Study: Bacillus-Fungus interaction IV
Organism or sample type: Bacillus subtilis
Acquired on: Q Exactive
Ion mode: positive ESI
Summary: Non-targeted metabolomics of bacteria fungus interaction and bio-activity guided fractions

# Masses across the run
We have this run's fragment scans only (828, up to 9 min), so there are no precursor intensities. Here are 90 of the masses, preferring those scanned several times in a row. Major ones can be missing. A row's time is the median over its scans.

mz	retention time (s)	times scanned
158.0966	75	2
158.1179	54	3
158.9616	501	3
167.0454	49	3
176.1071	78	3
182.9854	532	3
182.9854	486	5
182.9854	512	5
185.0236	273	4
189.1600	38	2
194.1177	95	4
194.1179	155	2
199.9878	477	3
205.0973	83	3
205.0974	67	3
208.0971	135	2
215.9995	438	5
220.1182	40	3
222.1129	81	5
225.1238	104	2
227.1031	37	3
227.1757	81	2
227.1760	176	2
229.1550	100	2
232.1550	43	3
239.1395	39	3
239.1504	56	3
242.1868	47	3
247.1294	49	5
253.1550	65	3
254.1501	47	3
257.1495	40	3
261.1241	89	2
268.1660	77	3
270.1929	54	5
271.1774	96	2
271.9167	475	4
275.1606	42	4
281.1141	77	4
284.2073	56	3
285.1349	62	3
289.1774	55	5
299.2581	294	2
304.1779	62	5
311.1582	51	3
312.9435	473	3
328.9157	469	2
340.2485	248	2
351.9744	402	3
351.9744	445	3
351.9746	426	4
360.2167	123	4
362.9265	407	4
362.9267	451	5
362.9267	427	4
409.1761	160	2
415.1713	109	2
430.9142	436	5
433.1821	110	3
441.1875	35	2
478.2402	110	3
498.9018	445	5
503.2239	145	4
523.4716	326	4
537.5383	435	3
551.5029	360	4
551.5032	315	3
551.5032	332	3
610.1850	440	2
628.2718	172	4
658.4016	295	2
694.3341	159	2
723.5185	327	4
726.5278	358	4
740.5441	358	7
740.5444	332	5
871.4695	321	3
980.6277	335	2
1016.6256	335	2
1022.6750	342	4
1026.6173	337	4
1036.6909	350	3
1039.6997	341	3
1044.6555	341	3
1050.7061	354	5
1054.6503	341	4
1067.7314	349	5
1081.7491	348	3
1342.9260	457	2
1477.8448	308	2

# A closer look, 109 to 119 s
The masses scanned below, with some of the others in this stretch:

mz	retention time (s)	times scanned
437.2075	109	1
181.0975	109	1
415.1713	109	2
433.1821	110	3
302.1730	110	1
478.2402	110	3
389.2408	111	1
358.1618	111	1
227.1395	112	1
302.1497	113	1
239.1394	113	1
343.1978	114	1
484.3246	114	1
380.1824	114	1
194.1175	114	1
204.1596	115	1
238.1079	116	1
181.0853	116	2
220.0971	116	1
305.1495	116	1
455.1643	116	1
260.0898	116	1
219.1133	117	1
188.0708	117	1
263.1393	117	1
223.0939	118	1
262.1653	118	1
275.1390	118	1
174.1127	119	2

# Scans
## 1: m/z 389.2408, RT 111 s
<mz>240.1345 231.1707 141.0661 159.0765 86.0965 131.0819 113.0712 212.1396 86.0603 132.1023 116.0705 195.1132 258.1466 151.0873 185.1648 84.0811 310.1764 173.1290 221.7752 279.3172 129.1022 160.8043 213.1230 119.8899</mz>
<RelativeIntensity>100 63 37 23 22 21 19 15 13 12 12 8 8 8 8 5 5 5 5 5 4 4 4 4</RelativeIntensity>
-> C17H33N4O6+; most likely C17H32N4O6 as [M+H]+. No structure assigned. Estimated probability 0.95.
Fragment ions: m/z 84.0811 C5H10N+; m/z 86.0603 C4H8NO+; m/z 86.0965 C5H12N+; m/z 113.0712 C5H9N2O+; m/z 116.0705 C5H10NO2+; m/z 129.1022 C6H13N2O+; m/z 131.0819 C5H11N2O2+; m/z 132.1023 C6H14NO2+; m/z 141.0661 C6H9N2O2+; m/z 151.0873 C8H11N2O+; m/z 159.0765 C6H11N2O3+; m/z 173.1290 C8H17N2O2+; m/z 185.1648 C10H21N2O+; m/z 195.1132 C10H15N2O2+ (C7H18N2O4 lost); m/z 212.1396 C10H18N3O2+ (C7H15NO4 lost); m/z 213.1230 C10H17N2O3+ (C7H16N2O3 lost); m/z 231.1707 C11H23N2O3+ (C6H10N2O3 lost); m/z 240.1345 C11H18N3O3+ (C6H15NO3 lost); m/z 310.1764 C15H24N3O4+

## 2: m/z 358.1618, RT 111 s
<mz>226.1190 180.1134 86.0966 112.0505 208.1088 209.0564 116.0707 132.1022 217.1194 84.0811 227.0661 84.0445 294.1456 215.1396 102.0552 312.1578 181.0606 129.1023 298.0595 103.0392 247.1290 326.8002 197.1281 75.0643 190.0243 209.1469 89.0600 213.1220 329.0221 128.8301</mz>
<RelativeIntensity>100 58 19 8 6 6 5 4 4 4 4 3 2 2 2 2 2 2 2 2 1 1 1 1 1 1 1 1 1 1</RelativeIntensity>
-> C15H24N3O7+; most likely C15H23N3O7 as [M+H]+. No structure assigned. Estimated probability 0.97.
Fragment ions: m/z 86.0966 C5H12N+; m/z 112.0505 C4H6N3O+; m/z 116.0707 C5H10NO2+; m/z 132.1022 C6H14NO2+; m/z 180.1134 C9H14N3O+ (C6H10O6 lost); m/z 208.1088 C10H14N3O2+ (C5H10O5 lost); m/z 209.0564 C9H9N2O4+ (C6H15NO3 lost); m/z 226.1190 C10H16N3O3+ (C5H8O4 lost)

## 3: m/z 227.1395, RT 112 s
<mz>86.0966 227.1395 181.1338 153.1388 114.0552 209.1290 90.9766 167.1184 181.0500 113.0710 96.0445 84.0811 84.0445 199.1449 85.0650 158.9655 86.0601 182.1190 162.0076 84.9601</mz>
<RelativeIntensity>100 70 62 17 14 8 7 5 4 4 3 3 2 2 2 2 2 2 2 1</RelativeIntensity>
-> C11H19N2O3+; most likely C11H18N2O3 as [M+H]+. No structure assigned. Estimated probability 0.95.
Fragment ions: m/z 86.0966 C5H12N+ (C6H7NO3 lost); m/z 114.0552 C5H8NO2+ (C6H11NO lost); m/z 153.1388 C9H17N2+ (C2H2O3 lost); m/z 167.1184 C9H15N2O+ (C2H4O2 lost); m/z 181.1338 C10H17N2O+ (CH2O2 lost); m/z 209.1290 C11H17N2O2+ (H2O lost); m/z 227.1395 C11H19N2O3+ (precursor)
Candidates for C11H18N2O3 [M+H]+, with the chance of each: CC(C)CC1NC(=O)C2C(O)CCN2C1=O: 0.27; cyclo(L-Leu-L-4-Hyp), CC(C)CC1NC(=O)C2CC(O)CN2C1=O: 0.12; cyclo(2-Hydroxy-Pro-Leu), CC(C)CC1NC(=O)C2(O)CCCN2C1=O: 0.09; CCC(C)C1NC(=O)C2C(O)CCN2C1=O: 0.06; CC(C)CC1N=C(O)C2CCC(O)N2C1=O: 0.06; none of these: 0.40

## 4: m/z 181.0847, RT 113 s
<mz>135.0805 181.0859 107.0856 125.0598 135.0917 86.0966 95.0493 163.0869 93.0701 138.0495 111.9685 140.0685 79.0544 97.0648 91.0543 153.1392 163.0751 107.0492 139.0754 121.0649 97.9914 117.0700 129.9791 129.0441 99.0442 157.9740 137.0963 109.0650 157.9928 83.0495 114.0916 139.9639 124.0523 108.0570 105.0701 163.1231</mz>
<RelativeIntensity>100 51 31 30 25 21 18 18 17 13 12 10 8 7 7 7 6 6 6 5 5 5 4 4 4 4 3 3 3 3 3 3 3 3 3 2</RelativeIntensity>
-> Fragments with one fitting formula: 135.0917 C8H11N2+, 135.0805 C9H11O+, 125.0598 C7H9O2+, 121.0649 C8H9O+, 117.0700 C9H9+, 107.0856 C8H11+, 107.0492 C7H7O+, 97.0648 C6H9O+, 95.0493 C6H7O+, 93.0701 C7H9+, 91.0543 C7H7+, 79.0544 C6H7+. No formula scored well. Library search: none.

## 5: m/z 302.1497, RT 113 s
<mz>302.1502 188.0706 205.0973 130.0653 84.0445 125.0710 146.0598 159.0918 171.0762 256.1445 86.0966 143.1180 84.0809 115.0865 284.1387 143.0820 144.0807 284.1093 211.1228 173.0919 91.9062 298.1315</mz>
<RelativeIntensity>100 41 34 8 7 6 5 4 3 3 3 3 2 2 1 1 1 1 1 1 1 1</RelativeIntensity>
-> [M+H]+ of C16H19N3O3; a weak lead is prolyltryptophan, O=C(O)C(Cc1c[nH]c2ccccc12)NC(=O)C1CCCN1 or something close to it. Estimated probability 0.69.
Fragment ions: m/z 84.0445 C4H6NO+; m/z 86.0966 C5H12N+; m/z 125.0710 C6H9N2O+ (C10H11NO2 lost); m/z 130.0653 C9H8N+ (C7H12N2O3 lost); m/z 143.1180 C7H15N2O+ (C9H5NO2 lost); m/z 146.0598 C9H8NO+ (C7H12N2O2 lost); m/z 159.0918 C10H11N2+ (C6H9NO3 lost); m/z 171.0762 C7H11N2O3+ (C9H9N lost); m/z 188.0706 C11H10NO2+ (C5H10N2O lost); m/z 205.0973 C11H13N2O2+ (C5H7NO lost); m/z 256.1445 C15H18N3O+ (CH2O2 lost); m/z 302.1502 C16H20N3O3+ (precursor)

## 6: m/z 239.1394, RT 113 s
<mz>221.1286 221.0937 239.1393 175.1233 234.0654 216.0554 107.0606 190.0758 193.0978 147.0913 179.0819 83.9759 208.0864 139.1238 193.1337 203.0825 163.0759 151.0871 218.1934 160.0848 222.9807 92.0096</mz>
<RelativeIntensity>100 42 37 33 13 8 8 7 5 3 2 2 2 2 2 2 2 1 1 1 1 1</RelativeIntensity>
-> C12H19N2O3+; most likely C12H18N2O3 as [M+H]+. No structure assigned. Estimated probability 0.93.
Fragment ions: m/z 107.0606 C6H7N2+ (C6H12O3 lost); m/z 175.1233 C11H15N2+ (CH2O2 + H2O lost); m/z 193.0978 C10H13N2O2+ (C2H6O lost); m/z 221.1286 C12H17N2O2+ (H2O lost); m/z 239.1393 C12H19N2O3+ (precursor)

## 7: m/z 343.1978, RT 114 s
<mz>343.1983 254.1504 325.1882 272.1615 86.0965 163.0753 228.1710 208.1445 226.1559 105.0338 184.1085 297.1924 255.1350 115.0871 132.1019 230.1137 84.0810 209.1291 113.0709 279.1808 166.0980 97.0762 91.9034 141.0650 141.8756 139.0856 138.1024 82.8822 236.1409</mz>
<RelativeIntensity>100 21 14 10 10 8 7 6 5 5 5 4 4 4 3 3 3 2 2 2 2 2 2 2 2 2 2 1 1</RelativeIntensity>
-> Formula only (level 4): C15H26N4O5, [M+H]+.
Fragment ions: m/z 84.0810 C5H10N+; m/z 86.0965 C5H12N+; m/z 97.0762 C5H9N2+; m/z 105.0338 C7H5O+; m/z 113.0709 C5H9N2O+; m/z 115.0871 C5H11N2O+; m/z 132.1019 C6H14NO2+; m/z 138.1024 C7H12N3+; m/z 141.0650 C6H9N2O2+; m/z 163.0753 C10H11O2+ (C5H16N4O3 lost); m/z 166.0980 C8H12N3O+ (C7H15NO4 lost); m/z 184.1085 C8H14N3O2+ (C7H13NO3 lost); m/z 208.1445 C11H18N3O+ (C4H9NO4 lost); m/z 209.1291 C11H17N2O2+ (C4H10N2O3 lost); m/z 226.1559 C11H20N3O2+ (C4H7NO3 lost); m/z 228.1710 C11H22N3O2+ (C4H5NO3 lost); m/z 230.1137 C9H16N3O4+ (C6H11NO lost); m/z 254.1504 C12H20N3O3+ (C3H7NO2 lost); m/z 255.1350 C12H19N2O4+ (C3H8N2O lost); m/z 272.1615 C12H22N3O4+ (C3H5NO lost); m/z 279.1808 C14H23N4O2+ (CH2O2 + H2O lost); m/z 297.1924 C14H25N4O3+ (CH2O2 lost); m/z 325.1882 C15H25N4O4+ (H2O lost); m/z 343.1983 C15H27N4O5+ (precursor)

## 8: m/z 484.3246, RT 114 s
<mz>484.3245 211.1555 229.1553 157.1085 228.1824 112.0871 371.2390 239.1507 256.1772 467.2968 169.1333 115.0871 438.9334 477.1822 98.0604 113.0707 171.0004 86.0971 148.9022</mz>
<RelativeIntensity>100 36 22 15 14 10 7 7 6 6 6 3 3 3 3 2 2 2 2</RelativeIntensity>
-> C22H42N7O5+; most likely C22H41N7O5 as [M+H]+. No structure assigned. Estimated probability 0.98.
Fragment ions: m/z 86.0971 C5H12N+; m/z 98.0604 C5H8NO+; m/z 112.0871 C5H10N3+; m/z 113.0707 C5H9N2O+; m/z 115.0871 C5H11N2O+; m/z 157.1085 C6H13N4O+; m/z 169.1333 C9H17N2O+; m/z 211.1555 C10H19N4O+; m/z 228.1824 C10H22N5O+; m/z 229.1553 C11H21N2O3+; m/z 239.1507 C11H19N4O2+; m/z 256.1772 C11H22N5O2+; m/z 371.2390 C16H31N6O4+ (C6H11NO lost); m/z 467.2968 C22H39N6O5+ (NH3 lost); m/z 484.3245 C22H42N7O5+ (precursor)
Candidates for C22H41N7O5 [M+H]+, with the chance of each: CCC(C)C(NC(=O)C1CCCN1C(=O)C(NC(=O)C(N)CCCNC(=N)N)C(C)C)C(=O)O (in silico): 0.08; CC(C)CC(NC(=O)C1CCCN1C(=O)C(NC(=O)C(N)CCCNC(=N)N)C(C)C)C(=O)O (in silico): 0.07; none of these: 0.85

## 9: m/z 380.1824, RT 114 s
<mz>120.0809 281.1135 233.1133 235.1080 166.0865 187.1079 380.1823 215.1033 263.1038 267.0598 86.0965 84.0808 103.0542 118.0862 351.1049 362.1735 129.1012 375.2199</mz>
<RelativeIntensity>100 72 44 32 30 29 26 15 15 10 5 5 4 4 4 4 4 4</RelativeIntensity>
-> C18H26N3O6+; most likely C18H25N3O6 as [M+H]+. No structure assigned. Estimated probability 0.99.
Fragment ions: m/z 84.0808 C5H10N+; m/z 86.0965 C5H12N+; m/z 103.0542 C8H7+; m/z 118.0862 C5H12NO2+; m/z 120.0809 C8H10N+; m/z 166.0865 C9H12NO2+; m/z 187.1079 C8H15N2O3+ (C10H11NO3 lost); m/z 215.1033 C9H15N2O4+ (C9H11NO2 lost); m/z 233.1133 C9H17N2O5+ (C9H9NO lost); m/z 235.1080 C12H15N2O3+ (C6H11NO3 lost); m/z 263.1038 C13H15N2O4+ (C5H11NO2 lost); m/z 281.1135 C13H17N2O5+ (C5H9NO lost); m/z 380.1823 C18H26N3O6+ (precursor)
Candidates for C18H25N3O6 [M+H]+, with the chance of each: Phe-Asp-Val, CC(C)C(NC(=O)C(CC(=O)O)NC(=O)C(N)Cc1ccccc1)C(=O)O: 0.16; Val-Asp-Phe, CC(C)C(N)C(=O)NC(CC(=O)O)C(=O)NC(Cc1ccccc1)C(=O)O: 0.08; none of these: 0.76

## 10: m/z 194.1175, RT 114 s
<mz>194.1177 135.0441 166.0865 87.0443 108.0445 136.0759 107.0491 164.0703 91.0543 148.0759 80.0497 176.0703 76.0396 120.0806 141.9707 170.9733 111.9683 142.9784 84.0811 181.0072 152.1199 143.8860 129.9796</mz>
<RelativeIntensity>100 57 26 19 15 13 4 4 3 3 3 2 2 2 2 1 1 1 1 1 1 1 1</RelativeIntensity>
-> C11H16NO2+; most likely C11H15NO2 as [M+H]+. No structure assigned. Estimated probability 0.82.
Fragment ions: m/z 80.0497 C5H6N+ (C6H10O2 lost); m/z 87.0443 C4H7O2+ (C7H9N lost); m/z 91.0543 C7H7+ (C4H9NO2 lost); m/z 107.0491 C7H7O+ (C4H9NO lost); m/z 108.0445 C6H6NO+ (C5H10O lost); m/z 135.0441 C8H7O2+ (C3H9N lost); m/z 136.0759 C8H10NO+ (C3H6O lost); m/z 148.0759 C9H10NO+ (C2H6O lost); m/z 164.0703 C9H10NO2+ (C2H6 lost); m/z 166.0865 C9H12NO2+ (C2H4 lost); m/z 194.1177 C11H16NO2+ (precursor)
Candidates, with the chance of each: isoproterenol, CC(C)NCC(O)c1ccc(O)c(O)c1 as [M+H-H2O]+: 0.05; 2-phenyl-2-(propylamino)acetic acid, CCCNC(C(=O)O)c1ccccc1 as [M+H]+: 0.05; 2-phenyl-2-(propan-2-ylamino)acetic acid, CC(C)NC(C(=O)O)c1ccccc1 as [M+H]+: 0.03; none of these: 0.87

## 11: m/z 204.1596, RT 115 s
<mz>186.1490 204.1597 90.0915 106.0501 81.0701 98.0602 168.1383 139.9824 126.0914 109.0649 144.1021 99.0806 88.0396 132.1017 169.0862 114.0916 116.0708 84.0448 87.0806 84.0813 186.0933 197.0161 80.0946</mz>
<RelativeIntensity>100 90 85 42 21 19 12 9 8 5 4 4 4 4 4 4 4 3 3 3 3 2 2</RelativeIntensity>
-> C10H22NO3+; most likely C10H21NO3 as [M+H]+. No structure assigned. Estimated probability 0.98.
Fragment ions: m/z 81.0701 C6H9+; m/z 88.0396 C3H6NO2+ (C7H16O lost); m/z 90.0915 C4H12NO+ (C6H10O2 lost); m/z 98.0602 C5H8NO+; m/z 99.0806 C6H11O+ (C4H11NO2 lost); m/z 106.0501 C3H8NO3+ (C7H14 lost); m/z 109.0649 C7H9O+; m/z 126.0914 C7H12NO+; m/z 132.1017 C6H14NO2+ (C4H8O lost); m/z 144.1021 C7H14NO2+ (C3H8O lost); m/z 168.1383 C10H18NO+ (2 H2O lost); m/z 186.1490 C10H20NO2+ (H2O lost); m/z 204.1597 C10H22NO3+ (precursor)
Candidates for C10H21NO3 [M+H]+, with the chance of each: 6-hydroxy-N-(4-hydroxybutyl)hexanamide, O=C(CCCCCO)NCCCCO: 0.06; CCCC(O)CC(=O)NCCCCO (in silico): 0.05; none of these: 0.89

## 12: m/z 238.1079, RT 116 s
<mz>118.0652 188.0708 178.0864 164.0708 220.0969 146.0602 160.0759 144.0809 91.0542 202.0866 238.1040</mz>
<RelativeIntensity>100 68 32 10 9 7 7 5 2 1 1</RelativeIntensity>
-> C12H16NO4+; most likely C12H15NO4 as [M+H]+. No structure assigned. Estimated probability 0.99. Likely class: Carboxylic acids and derivatives.
Fragment ions: m/z 118.0652 C8H8N+ (C4H8O4 lost); m/z 144.0809 C10H10N+ (C2H6O4 lost); m/z 146.0602 C9H8NO+ (C3H8O3 lost); m/z 160.0759 C10H10NO+ (C2H6O3 lost); m/z 164.0708 C9H10NO2+ (C3H6O2 lost); m/z 178.0864 C10H12NO2+ (C2H4O2 lost); m/z 188.0708 C11H10NO2+; m/z 220.0969 C12H14NO3+ (H2O lost)
Candidates for C12H15NO4 [M+H]+, with the chance of each: methyl 2-acetamido-3-hydroxy-3-phenylpropanoate, COC(=O)C(NC(C)=O)C(O)c1ccccc1: 0.12; none of these: 0.88

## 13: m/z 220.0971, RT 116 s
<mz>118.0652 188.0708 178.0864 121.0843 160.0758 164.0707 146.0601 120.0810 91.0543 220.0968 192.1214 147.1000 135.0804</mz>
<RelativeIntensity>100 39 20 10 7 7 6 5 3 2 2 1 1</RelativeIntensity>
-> Appears at about the same time as scan 12, and the two masses fit one molecule, C12H15NO4, as [M+H]+ there and [M+H-H2O]+ here. That would make the ion C12H14NO3+.
Fragment ions: m/z 118.0652 C8H8N+ (C4H6O3 lost); m/z 120.0810 C8H10N+ (C4H4O3 lost); m/z 146.0601 C9H8NO+ (C3H6O2 lost); m/z 160.0758 C10H10NO+ (C2H4O2 lost); m/z 164.0707 C9H10NO2+ (C3H4O lost); m/z 178.0864 C10H12NO2+ (C2H2O lost); m/z 188.0708 C11H10NO2+ (CH4O lost); m/z 220.0968 C12H14NO3+ (precursor)

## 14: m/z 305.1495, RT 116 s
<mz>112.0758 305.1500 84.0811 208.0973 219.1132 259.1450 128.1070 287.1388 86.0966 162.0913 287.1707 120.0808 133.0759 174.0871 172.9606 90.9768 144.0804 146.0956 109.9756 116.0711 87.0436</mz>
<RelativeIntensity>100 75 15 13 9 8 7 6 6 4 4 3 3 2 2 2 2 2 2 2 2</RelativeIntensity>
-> C16H21N2O4+; most likely C16H20N2O4 as [M+H]+. No structure assigned. Estimated probability 0.93.
Fragment ions: m/z 84.0811 C5H10N+; m/z 86.0966 C5H12N+; m/z 112.0758 C6H10NO+ (C10H11NO3 lost); m/z 128.1070 C7H14NO+ (C9H7NO3 lost); m/z 208.0973 C11H14NO3+ (C5H7NO lost); m/z 219.1132 C12H15N2O2+ (C4H6O2 lost); m/z 259.1450 C15H19N2O2+ (CH2O2 lost); m/z 287.1388 C16H19N2O3+ (H2O lost); m/z 305.1500 C16H21N2O4+ (precursor)
Candidates for C16H20N2O4 [M+H]+, with the chance of each: CC(=O)N1CCCC1C(=O)NC(Cc1ccccc1)C(=O)O: 0.22; CC(=O)NC(Cc1ccccc1)C(=O)N1CCCC1C(=O)O: 0.04; none of these: 0.74

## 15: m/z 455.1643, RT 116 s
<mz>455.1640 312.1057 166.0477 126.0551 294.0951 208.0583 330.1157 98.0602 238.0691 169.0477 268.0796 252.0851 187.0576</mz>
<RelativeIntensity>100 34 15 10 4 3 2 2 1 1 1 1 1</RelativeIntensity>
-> Tentative composition C18H28N2NaO10+. Estimated probability 0.66.
Fragment ions: m/z 98.0602 C5H8NO+; m/z 126.0551 C6H8NO2+; m/z 166.0477 C6H9NNaO3+; m/z 208.0583 C8H11NNaO4+; m/z 294.0951 C12H17NNaO6+ (C6H11NO4 lost); m/z 312.1057 C12H19NNaO7+ (C6H9NO3 lost); m/z 330.1157 C12H21NNaO8+ (C6H7NO2 lost); m/z 455.1640 C18H28N2NaO10+ (precursor)
Candidates for C18H28N2O10 [M+Na]+, with the chance of each: O=C(CN1CCCC1=O)OCC(O)C(O)C(O)C(O)COC(=O)CN1CCCC1=O (in silico): 0.13; none of these: 0.87

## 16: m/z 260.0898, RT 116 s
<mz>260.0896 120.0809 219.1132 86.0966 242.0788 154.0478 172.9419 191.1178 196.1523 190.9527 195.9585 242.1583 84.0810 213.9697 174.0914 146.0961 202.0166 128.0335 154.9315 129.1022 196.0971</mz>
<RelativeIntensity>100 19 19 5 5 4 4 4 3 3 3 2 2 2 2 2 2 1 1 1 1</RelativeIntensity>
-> Elutes with scan 12, and together they fit one molecule, C12H15NO4, as [M+H]+ there and [M+Na]+ here. That would make the ion C12H15NNaO4+.

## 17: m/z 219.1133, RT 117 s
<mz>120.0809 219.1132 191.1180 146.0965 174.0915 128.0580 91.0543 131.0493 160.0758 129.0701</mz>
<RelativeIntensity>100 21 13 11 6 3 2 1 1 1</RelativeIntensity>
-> Ion formula C12H15N2O2+; adduct and structure open. Estimated probability 1.00.
Fragment ions: m/z 120.0809 C8H10N+ (C4H5NO2 lost); m/z 146.0965 C10H12N+ (C2H3NO2 lost); m/z 174.0915 C11H12NO+ (CH3NO lost); m/z 191.1180 C11H15N2O+ (CO lost); m/z 219.1132 C12H15N2O2+ (precursor)

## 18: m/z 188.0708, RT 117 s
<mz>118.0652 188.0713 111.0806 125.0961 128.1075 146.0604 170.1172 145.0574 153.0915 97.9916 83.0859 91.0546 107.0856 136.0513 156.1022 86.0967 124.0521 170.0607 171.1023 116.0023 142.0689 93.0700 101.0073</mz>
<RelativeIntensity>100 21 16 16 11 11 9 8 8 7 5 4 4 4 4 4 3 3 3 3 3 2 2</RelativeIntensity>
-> Ion formula C11H10NO2+; adduct and structure open. May be an in-source fragment. Estimated probability 0.93.
Fragment ions: m/z 91.0546 C7H7+ (C4H3NO2 lost); m/z 118.0652 C8H8N+ (C3H2O2 lost); m/z 146.0604 C9H8NO+ (C2H2O lost); m/z 188.0713 C11H10NO2+ (precursor)

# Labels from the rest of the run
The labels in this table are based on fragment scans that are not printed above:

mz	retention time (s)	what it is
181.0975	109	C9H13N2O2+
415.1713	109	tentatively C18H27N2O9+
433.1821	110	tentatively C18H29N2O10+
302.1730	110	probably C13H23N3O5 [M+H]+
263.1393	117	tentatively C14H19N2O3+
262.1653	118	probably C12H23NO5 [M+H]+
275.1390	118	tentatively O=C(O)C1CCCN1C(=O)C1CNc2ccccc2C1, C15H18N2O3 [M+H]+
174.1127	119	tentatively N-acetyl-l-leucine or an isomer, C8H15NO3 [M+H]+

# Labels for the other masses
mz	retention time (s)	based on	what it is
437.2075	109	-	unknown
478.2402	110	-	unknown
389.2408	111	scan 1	probably C17H32N4O6 [M+H]+
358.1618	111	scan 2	probably C15H23N3O7 [M+H]+
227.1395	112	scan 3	probably C11H18N2O3 [M+H]+
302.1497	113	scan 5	tentatively prolyltryptophan or an isomer, C16H19N3O3 [M+H]+
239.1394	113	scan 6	probably C12H18N2O3 [M+H]+
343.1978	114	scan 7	probably C15H26N4O5 [M+H]+
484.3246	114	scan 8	probably C22H41N7O5 [M+H]+
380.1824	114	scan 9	probably C18H25N3O6 [M+H]+
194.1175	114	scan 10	probably C11H15NO2 [M+H]+
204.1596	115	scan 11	probably C10H21NO3 [M+H]+
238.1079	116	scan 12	probably C12H15NO4 [M+H]+
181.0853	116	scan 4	unknown
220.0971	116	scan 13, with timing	probably [M+H-H2O]+ of the molecule that gives 238.1079 (C12H15NO4)
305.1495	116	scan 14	probably C16H20N2O4 [M+H]+
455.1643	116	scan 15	tentatively C18H28N2NaO10+
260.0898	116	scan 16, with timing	probably [M+Na]+ of the molecule that gives 238.1079 (C12H15NO4)
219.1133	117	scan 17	C12H15N2O2+
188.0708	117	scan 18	C11H10NO2+
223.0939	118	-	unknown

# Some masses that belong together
- At 116 s, 3 masses probably come from one molecule, C12H15NO4: 238.1079 [M+H]+, 260.0898 [M+Na]+ and 220.0971 [M+H-H2O]+.